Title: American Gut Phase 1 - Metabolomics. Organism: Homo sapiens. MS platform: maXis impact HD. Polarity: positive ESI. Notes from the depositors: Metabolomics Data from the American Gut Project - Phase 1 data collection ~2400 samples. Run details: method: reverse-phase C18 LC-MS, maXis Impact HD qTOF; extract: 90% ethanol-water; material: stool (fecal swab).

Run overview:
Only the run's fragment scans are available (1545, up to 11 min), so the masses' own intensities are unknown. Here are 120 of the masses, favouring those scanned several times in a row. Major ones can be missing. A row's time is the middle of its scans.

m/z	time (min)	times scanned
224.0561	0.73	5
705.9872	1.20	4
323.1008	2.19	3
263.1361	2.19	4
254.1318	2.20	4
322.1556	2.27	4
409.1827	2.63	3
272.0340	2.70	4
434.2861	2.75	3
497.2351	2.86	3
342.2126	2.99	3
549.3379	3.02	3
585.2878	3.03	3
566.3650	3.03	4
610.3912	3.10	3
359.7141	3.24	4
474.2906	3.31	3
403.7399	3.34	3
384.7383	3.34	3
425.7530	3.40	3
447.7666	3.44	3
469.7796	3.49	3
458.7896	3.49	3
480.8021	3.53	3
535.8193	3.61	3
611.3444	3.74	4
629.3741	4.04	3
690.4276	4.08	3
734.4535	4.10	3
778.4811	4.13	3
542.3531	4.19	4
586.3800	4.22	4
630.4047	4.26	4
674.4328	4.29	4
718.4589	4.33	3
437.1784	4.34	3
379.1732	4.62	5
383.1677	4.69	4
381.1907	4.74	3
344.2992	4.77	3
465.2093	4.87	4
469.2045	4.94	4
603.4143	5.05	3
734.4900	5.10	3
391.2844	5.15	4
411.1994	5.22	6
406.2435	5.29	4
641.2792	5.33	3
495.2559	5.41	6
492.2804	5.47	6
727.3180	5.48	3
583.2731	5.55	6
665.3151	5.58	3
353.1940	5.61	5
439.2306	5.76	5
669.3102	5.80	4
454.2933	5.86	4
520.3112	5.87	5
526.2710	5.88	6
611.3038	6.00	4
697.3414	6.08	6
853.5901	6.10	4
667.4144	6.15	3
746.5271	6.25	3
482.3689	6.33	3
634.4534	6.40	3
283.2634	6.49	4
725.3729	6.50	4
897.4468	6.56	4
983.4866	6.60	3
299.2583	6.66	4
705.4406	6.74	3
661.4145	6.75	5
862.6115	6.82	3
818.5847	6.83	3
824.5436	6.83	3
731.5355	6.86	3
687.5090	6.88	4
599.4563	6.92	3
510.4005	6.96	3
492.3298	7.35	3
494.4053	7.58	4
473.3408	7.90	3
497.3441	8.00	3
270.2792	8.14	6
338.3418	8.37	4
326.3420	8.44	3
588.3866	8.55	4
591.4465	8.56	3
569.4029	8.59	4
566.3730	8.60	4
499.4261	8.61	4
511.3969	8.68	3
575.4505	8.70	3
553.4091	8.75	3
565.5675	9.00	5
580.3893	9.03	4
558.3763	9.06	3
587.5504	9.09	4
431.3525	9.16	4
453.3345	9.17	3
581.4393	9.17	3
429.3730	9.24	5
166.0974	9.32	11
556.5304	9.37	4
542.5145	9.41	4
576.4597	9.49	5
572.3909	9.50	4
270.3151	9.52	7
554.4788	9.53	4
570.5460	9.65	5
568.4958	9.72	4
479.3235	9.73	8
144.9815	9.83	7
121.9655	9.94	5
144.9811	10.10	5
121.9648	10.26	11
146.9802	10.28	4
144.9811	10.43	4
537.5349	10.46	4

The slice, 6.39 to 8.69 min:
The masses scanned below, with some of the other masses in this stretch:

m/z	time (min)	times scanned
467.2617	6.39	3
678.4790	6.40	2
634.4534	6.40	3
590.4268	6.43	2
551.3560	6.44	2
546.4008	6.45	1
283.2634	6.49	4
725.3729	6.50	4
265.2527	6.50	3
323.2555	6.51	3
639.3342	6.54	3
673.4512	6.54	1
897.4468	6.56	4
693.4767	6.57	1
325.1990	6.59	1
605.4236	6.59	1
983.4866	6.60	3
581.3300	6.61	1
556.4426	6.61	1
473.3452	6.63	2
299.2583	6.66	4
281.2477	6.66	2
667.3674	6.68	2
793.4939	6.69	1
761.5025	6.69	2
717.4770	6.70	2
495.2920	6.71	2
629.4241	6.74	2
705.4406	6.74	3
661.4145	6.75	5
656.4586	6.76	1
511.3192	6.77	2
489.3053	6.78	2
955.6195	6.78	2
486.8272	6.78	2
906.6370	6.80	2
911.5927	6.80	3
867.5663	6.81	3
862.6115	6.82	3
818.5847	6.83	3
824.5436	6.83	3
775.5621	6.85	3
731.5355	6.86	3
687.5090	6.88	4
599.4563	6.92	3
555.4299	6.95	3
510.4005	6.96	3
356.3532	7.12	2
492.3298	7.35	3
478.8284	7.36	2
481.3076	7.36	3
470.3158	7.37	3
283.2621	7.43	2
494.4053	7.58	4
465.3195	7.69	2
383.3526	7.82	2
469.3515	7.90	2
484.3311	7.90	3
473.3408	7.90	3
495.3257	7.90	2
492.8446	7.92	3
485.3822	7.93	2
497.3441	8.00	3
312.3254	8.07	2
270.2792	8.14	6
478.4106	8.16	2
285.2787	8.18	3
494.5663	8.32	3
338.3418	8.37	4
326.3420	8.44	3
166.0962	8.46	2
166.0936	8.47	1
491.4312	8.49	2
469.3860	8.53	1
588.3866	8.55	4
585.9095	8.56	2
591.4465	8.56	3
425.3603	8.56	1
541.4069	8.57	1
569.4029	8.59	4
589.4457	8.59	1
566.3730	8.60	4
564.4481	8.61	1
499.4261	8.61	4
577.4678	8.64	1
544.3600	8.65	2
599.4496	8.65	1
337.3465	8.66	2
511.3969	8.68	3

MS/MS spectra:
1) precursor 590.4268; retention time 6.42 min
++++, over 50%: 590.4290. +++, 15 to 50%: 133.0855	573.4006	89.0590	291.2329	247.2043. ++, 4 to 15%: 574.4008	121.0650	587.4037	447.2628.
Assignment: C31H60NO9+; most likely C31H56O9 as [M+NH4]+. No structure assigned. Estimated probability 0.75.
Fragment ions:
- 121.0650 C8H9O+
- 247.2043 C17H27O+
- 291.2329 C19H31O2+
- 573.4006 C31H57O9+ (NH3 lost)
- 590.4290 C31H60NO9+ (precursor)
Ranked candidates for C31H56O9 [M+NH4]+:
- CCCCCCC(C)(C)c1ccc(OCCOCCOCCOCCOCCOCCOCCOCCO)cc1 (19%)
- CCCCCCCCCc1ccc(OCCOCCOCCOCCOCCOCCOCCOCCO)cc1 (18%)
- other (63%)

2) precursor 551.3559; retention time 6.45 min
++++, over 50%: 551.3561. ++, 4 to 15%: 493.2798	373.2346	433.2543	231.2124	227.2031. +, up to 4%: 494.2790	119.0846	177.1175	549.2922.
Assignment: Ion formula probably C31H51O8+. This scan alone may not settle the call.

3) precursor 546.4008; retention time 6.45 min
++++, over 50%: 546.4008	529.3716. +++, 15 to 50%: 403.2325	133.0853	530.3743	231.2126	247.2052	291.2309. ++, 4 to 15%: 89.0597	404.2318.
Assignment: C29H56NO8+; most likely C29H52O8 as [M+NH4]+. No structure assigned. Estimated probability 0.75.
Fragment ions:
- 247.2052 C17H27O+
- 291.2309 C19H31O2+
- 403.2325 C20H35O8+
- 529.3716 C29H53O8+ (NH3 lost)
- 546.4008 C29H56NO8+ (precursor)
Ranked candidates for C29H52O8 [M+NH4]+:
- CCCCCCCCCc1ccc(OCCOCCOCCOCCOCCOCCOCCO)cc1 (38%)
- CCCCCCCCCc1ccccc1OCCOCCOCCOCCOCCOCCOCCO (7%)
- other (55%)

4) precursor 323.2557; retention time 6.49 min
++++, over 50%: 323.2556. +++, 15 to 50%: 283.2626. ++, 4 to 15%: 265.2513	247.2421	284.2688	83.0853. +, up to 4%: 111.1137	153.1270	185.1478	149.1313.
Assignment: Ion formula probably C18H36NaO3+. Estimated probability 0.85.
Fragment ions:
- 83.0853 C6H11+
- 149.1313 C11H17+
- 153.1270 C10H17O+
- 247.2421 C18H31+
- 283.2626 C18H35O2+ (HNaO lost)
- 323.2556 C18H36NaO3+ (precursor)

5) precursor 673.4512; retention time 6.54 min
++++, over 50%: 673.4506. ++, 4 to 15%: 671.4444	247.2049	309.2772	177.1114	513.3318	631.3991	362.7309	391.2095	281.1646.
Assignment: Ion formula probably C36H65O11+. This scan alone may not settle the call.

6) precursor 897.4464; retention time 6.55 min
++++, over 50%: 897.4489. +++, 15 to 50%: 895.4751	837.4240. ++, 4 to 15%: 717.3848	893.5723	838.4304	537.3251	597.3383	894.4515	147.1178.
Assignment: Ion formula probably C43H70NaO18+. This scan alone may not settle the call.

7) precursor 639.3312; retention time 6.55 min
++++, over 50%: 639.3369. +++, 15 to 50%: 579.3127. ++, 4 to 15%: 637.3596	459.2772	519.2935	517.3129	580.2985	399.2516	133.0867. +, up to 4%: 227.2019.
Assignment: Ion formula probably C31H52NaO12+. This scan alone may not settle the call. Estimated probability 0.79.
Fragment ions:
- 133.0867 C6H13O3+
- 399.2516 C23H36NaO4+
- 459.2772 C20H43O11+
- 579.3127 C29H48NaO10+ (C2H4O2 lost)
- 639.3369 C31H52NaO12+ (precursor)

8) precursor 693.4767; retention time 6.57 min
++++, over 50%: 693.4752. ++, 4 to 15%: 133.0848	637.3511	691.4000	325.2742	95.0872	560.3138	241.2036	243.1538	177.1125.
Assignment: Ion formula probably C36H69O12+. This scan alone may not settle the call.

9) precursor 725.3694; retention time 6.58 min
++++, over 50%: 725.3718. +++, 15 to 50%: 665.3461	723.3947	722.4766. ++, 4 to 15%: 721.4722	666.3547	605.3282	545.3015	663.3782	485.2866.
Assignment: Ion formula probably C35H58NaO14+. This scan alone may not settle the call. Estimated probability 0.79.
Fragment ions:
- 485.2866 C27H42NaO6+
- 665.3461 C33H54NaO12+ (C2H4O2 lost)
- 666.3547 C33H55NaO12+•
- 725.3718 C35H58NaO14+ (precursor)

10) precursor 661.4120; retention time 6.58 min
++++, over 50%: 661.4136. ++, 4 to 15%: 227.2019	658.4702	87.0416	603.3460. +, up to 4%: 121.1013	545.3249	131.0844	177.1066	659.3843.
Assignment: Ion formula probably C34H61O12+. This scan alone may not settle the call.

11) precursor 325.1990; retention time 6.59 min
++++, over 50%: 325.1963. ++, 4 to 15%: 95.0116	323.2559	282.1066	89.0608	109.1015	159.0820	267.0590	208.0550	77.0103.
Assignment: Ion formula probably C16H30NaO5+. This ion alone may not settle the call.

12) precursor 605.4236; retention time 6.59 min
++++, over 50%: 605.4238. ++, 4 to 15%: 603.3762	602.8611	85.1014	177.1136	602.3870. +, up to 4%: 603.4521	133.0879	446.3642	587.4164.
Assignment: Ion formula probably C30H62NaO10+. This scan alone may not settle the call.

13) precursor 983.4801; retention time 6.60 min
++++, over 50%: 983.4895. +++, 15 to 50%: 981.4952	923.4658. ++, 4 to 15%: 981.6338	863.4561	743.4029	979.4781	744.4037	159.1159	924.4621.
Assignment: Small ions: 159.1159 C12H15+.

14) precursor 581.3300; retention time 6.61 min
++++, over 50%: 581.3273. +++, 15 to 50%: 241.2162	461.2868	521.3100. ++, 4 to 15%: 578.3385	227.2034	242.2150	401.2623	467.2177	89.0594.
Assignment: Ion formula probably C31H49O10+. This scan alone may not settle the call.

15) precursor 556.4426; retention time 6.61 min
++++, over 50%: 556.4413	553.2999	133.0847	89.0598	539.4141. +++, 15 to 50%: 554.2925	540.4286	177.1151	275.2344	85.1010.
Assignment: Ion formula probably C28H62NO9+.

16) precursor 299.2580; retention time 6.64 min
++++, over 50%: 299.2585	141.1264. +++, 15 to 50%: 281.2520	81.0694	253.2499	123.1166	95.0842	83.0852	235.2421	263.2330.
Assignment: The ion is C18H35O3+. This scan alone may not settle the call.

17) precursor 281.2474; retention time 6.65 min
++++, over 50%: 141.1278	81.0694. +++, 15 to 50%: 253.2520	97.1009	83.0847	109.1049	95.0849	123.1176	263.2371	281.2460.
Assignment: The ion is C18H33O2+. This scan alone may not settle the call. Estimated probability 0.98.
Fragment ions:
- 81.0694 C6H9+
- 83.0847 C6H11+
- 95.0849 C7H11+
- 97.1009 C7H13+
- 141.1278 C9H17O+
- 253.2520 C17H33O+ (CO lost)
- 263.2371 C18H31O+ (H2O lost)
- 281.2460 C18H33O2+ (precursor)

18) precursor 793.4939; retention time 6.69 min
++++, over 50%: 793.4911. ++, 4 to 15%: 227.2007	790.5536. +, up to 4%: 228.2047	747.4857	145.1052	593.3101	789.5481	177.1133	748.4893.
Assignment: The ion is C38H74NaO15+. This ion alone may not settle the call.

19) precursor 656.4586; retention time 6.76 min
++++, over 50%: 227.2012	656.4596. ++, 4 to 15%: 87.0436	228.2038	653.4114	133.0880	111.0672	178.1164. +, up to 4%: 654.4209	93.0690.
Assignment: [M+NH4]+ of C32H62O12; a weak lead is CCCCCCCCCCCC(=O)OCCOCCOCCOCCOCCOCCOCCOCCOCCOC(C)=O or something close to it. Estimated probability 0.66. Likely class: Fatty Acyls. This scan alone may not settle the call.
Fragment ions:
- 87.0436 C4H7O2+
- 227.2012 C14H27O2+
- 656.4596 C32H66NO12+ (precursor)

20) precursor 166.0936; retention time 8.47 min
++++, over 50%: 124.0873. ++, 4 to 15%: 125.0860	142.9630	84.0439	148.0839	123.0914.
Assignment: Small ions: 84.0439 C4H6NO+.

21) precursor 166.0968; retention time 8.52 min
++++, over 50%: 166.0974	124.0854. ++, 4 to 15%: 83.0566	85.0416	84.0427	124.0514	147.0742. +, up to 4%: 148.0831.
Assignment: Ion formula probably C8H12N3O+. This scan alone may not settle the call.

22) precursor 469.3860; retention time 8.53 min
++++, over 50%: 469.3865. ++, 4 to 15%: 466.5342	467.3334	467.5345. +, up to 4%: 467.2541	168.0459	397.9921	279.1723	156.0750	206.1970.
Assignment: Ion formula probably C26H54NaO5+. This ion alone may not settle the call.

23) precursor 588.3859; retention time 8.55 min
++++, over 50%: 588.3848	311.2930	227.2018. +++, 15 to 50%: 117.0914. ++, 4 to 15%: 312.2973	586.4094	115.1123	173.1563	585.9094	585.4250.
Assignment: Ion formula probably C34H54NO7+. This scan alone may not settle the call. Estimated probability 0.66.
Fragment ions:
- 115.1123 C7H15O+
- 117.0914 C6H13O2+
- 311.2930 C20H39O2+
- 588.3848 C34H54NO7+ (precursor)
Ranked candidates for C34H50O7 [M+NH4]+:
- carbenoxolone, CC1(C(=O)O)CCC2(C)CCC3(C)C(=CC(=O)C4C5(C)CCC(OC(=O)CCC(=O)O)C(C)(C)C5CCC43C)C2C1 (22%)
- other (78%)

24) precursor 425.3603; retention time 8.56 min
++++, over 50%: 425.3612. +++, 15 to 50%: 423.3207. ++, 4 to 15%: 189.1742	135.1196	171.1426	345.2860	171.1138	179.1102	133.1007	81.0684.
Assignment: Ion formula probably C26H49O4+. This scan alone may not settle the call.

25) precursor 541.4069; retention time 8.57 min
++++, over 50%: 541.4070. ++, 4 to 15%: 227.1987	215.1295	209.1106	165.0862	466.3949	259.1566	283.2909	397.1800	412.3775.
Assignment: Ion formula probably C29H58NaO7+. This ion alone may not settle the call.

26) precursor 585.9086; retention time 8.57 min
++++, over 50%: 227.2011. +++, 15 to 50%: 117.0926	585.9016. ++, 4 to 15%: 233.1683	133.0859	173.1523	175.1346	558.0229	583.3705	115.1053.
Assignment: Small ions: 133.0859 C6H13O3+.

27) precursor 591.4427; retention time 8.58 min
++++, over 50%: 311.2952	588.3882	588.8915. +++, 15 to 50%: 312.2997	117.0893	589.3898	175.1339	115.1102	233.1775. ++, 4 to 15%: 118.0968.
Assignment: Ion formula probably C32H63O9+. This scan alone may not settle the call.

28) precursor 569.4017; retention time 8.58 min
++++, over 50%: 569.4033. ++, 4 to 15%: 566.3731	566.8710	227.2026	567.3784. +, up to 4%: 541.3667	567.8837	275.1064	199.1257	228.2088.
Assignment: Ion formula probably C30H58NaO8+. This scan alone may not settle the call.

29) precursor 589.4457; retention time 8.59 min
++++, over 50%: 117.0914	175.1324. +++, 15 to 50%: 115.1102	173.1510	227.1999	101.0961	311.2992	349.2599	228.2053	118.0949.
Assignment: Ion formula probably C36H61O6+. This scan alone may not settle the call.

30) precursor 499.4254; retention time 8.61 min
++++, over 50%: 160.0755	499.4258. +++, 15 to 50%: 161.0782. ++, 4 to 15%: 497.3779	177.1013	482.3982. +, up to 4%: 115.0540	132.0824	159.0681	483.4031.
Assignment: [M+H]+ of C32H54N2O2; probably N-behenoyl-5-hydroxytryptamide, CCCCCCCCCCCCCCCCCCCCCC(=O)NCCc1c[nH]c2ccc(O)cc12 or a near isomer. Estimated probability 0.88. Likely class: Indoles and derivatives.
Fragment ions:
- 160.0755 C10H10NO+
- 177.1013 C10H13N2O+
- 482.3982 C32H52NO2+ (NH3 lost)
- 499.4258 C32H55N2O2+ (precursor)

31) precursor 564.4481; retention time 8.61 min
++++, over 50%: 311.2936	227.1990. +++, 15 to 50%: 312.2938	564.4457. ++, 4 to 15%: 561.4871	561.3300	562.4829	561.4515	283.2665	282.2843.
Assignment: C30H62NO8+; most likely C30H58O8 as [M+NH4]+. No structure assigned. This scan alone may not settle the call. Estimated probability 0.90.
Fragment ions:
- 227.1990 C14H27O2+
- 311.2936 C20H39O2+
- 564.4457 C30H62NO8+ (precursor)
Ranked candidates for C30H58O8 [M+NH4]+:
- CCCCCCCCCCCCCCCCCC(=O)OCCOCCOCCOCCOCC(=O)OCC (in silico) (13%)
- CCCCCCCCCCCCCCCCCC(=O)OCCOCCOCCOCCOCCC(=O)OC (6%)
- other (81%)

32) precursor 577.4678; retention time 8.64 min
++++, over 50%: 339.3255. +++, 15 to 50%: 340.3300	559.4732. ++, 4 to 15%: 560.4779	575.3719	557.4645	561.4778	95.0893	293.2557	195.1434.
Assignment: Ion formula probably C32H65O8+. This scan alone may not settle the call. Estimated probability 0.69.
Fragment ions:
- 339.3255 C22H43O2+
Ranked candidates for C32H64O8 [M+H]+:
- CCCCCCCCCCCCCCCCCC(=O)OCCCCOCCOCCOCCOCCOCCO (12%)
- CCCCCCCCC=CCCCCCCCCOCCOCCOCCOCCOCCOCCOCCO (4%)
- other (84%)

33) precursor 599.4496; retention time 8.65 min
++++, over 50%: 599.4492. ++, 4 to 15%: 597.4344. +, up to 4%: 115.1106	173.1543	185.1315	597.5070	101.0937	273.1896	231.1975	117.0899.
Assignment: Ion formula probably C32H64NaO8+. This ion alone may not settle the call.

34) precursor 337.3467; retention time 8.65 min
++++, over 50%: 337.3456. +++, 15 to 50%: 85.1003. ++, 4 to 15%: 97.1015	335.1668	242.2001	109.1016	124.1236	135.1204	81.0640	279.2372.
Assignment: Ion formula probably C23H45O+.

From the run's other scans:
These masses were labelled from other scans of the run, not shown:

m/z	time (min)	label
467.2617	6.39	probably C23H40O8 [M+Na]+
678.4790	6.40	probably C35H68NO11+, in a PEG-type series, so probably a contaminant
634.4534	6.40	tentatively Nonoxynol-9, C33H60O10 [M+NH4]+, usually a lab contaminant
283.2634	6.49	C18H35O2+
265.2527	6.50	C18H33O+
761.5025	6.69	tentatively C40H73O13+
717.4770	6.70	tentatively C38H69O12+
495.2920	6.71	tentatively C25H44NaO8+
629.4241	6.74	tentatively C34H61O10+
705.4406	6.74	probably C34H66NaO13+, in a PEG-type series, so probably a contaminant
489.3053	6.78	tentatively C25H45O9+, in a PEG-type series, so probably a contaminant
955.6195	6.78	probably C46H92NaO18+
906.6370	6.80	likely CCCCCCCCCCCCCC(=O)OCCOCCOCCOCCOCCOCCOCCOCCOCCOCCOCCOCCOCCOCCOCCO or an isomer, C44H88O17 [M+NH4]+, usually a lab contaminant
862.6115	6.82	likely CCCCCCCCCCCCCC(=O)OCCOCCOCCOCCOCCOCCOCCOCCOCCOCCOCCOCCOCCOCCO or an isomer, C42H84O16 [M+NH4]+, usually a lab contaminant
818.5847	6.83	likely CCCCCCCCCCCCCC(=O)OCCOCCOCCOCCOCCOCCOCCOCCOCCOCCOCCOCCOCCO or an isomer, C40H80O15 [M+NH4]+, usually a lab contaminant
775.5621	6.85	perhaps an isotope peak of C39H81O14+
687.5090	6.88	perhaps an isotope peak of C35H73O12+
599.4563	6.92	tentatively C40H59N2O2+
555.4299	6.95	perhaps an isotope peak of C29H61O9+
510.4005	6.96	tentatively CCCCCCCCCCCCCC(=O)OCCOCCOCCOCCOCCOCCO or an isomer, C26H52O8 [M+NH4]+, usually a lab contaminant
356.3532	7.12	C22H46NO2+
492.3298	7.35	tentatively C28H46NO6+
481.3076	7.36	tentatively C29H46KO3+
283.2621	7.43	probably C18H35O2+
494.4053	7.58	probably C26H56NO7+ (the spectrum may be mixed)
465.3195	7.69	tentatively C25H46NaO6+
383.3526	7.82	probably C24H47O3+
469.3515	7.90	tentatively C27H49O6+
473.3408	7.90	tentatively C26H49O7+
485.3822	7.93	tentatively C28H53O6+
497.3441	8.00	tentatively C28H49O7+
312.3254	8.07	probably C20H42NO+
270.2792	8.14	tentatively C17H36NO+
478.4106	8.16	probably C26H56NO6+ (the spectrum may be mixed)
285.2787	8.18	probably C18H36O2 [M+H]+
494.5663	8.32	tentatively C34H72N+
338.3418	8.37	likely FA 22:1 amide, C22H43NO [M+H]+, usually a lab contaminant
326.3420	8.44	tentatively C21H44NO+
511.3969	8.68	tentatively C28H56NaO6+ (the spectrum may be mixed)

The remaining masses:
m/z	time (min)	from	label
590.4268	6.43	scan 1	probably C31H56O9 [M+NH4]+, in a PEG-type series, so probably a contaminant
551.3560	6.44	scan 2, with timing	tentatively C31H51O8+, though it may just be [M+Na]+ of the molecule that gives 546.4008 (C29H52O8)
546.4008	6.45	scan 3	probably C29H52O8 [M+NH4]+, in a PEG-type series, so probably a contaminant
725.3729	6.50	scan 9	tentatively C35H58NaO14+
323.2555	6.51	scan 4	tentatively C18H36NaO3+
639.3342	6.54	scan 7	tentatively C31H52NaO12+
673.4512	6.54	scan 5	tentatively C36H65O11+
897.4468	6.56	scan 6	tentatively C43H70NaO18+
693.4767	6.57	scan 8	tentatively C36H69O12+
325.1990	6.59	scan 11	tentatively C16H30NaO5+
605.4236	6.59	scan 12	tentatively C30H62NaO10+
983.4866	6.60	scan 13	unassigned
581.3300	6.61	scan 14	tentatively C31H49O10+
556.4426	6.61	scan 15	tentatively C28H62NO9+
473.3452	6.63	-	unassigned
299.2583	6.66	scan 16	probably C18H35O3+
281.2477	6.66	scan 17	probably C18H33O2+
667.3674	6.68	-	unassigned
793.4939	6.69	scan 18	probably C38H74NaO15+, in a PEG-type series, so probably a contaminant
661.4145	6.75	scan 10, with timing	tentatively C34H61O12+, though it may just be [M+Na]+ of the molecule that gives 656.4586 (C32H62O12), usually a lab contaminant
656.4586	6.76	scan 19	tentatively CCCCCCCCCCCC(=O)OCCOCCOCCOCCOCCOCCOCCOCCOCCOC(C)=O or an isomer, C32H62O12 [M+NH4]+, usually a lab contaminant
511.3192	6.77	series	probably an ethoxylated polymer, in a series with steps of C2H4O
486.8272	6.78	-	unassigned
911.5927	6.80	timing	probably [M+Na]+ of the molecule that gives 906.6370 (C44H88O17), usually a lab contaminant
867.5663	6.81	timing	probably [M+Na]+ of the molecule that gives 862.6115 (C42H84O16), usually a lab contaminant
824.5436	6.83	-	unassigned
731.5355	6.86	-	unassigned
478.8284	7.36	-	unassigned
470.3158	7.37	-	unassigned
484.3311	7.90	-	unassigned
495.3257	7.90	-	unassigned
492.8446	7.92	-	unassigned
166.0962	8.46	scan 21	tentatively C8H12N3O+
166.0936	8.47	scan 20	unassigned
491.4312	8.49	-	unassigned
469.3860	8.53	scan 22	tentatively C26H54NaO5+
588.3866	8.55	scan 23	tentatively C34H54NO7+
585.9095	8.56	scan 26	unassigned
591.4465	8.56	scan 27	tentatively C32H63O9+
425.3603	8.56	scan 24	tentatively C26H49O4+
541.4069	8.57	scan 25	tentatively C29H58NaO7+
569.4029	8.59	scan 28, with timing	probably [M+Na]+ of the molecule that gives 564.4481 (C30H58O8)
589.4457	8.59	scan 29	tentatively C36H61O6+
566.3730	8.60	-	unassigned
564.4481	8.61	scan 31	probably C30H58O8 [M+NH4]+
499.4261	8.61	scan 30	likely N-behenoyl-5-hydroxytryptamide or an isomer, C32H54N2O2 [M+H]+
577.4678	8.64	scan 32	tentatively C32H65O8+
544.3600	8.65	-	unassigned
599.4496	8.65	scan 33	tentatively C32H64NaO8+
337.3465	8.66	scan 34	tentatively C23H45O+

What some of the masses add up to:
- At 6.80 min, 2 masses probably come from one molecule, likely CCCCCCCCCCCCCC(=O)OCCOCCOCCOCCOCCOCCOCCOCCOCCOCCOCCOCCOCCOCCOCCO or an isomer (C44H88O17), usually a lab contaminant: 906.6370 [M+NH4]+ and 911.5927 [M+Na]+.
- At 6.82 min, 2 masses probably come from one molecule, likely CCCCCCCCCCCCCC(=O)OCCOCCOCCOCCOCCOCCOCCOCCOCCOCCOCCOCCOCCOCCO or an isomer (C42H84O16), usually a lab contaminant: 862.6115 [M+NH4]+ and 867.5663 [M+Na]+.
- At 8.61 min, 2 masses probably come from one molecule, C30H58O8: 564.4481 [M+NH4]+ and 569.4029 [M+Na]+.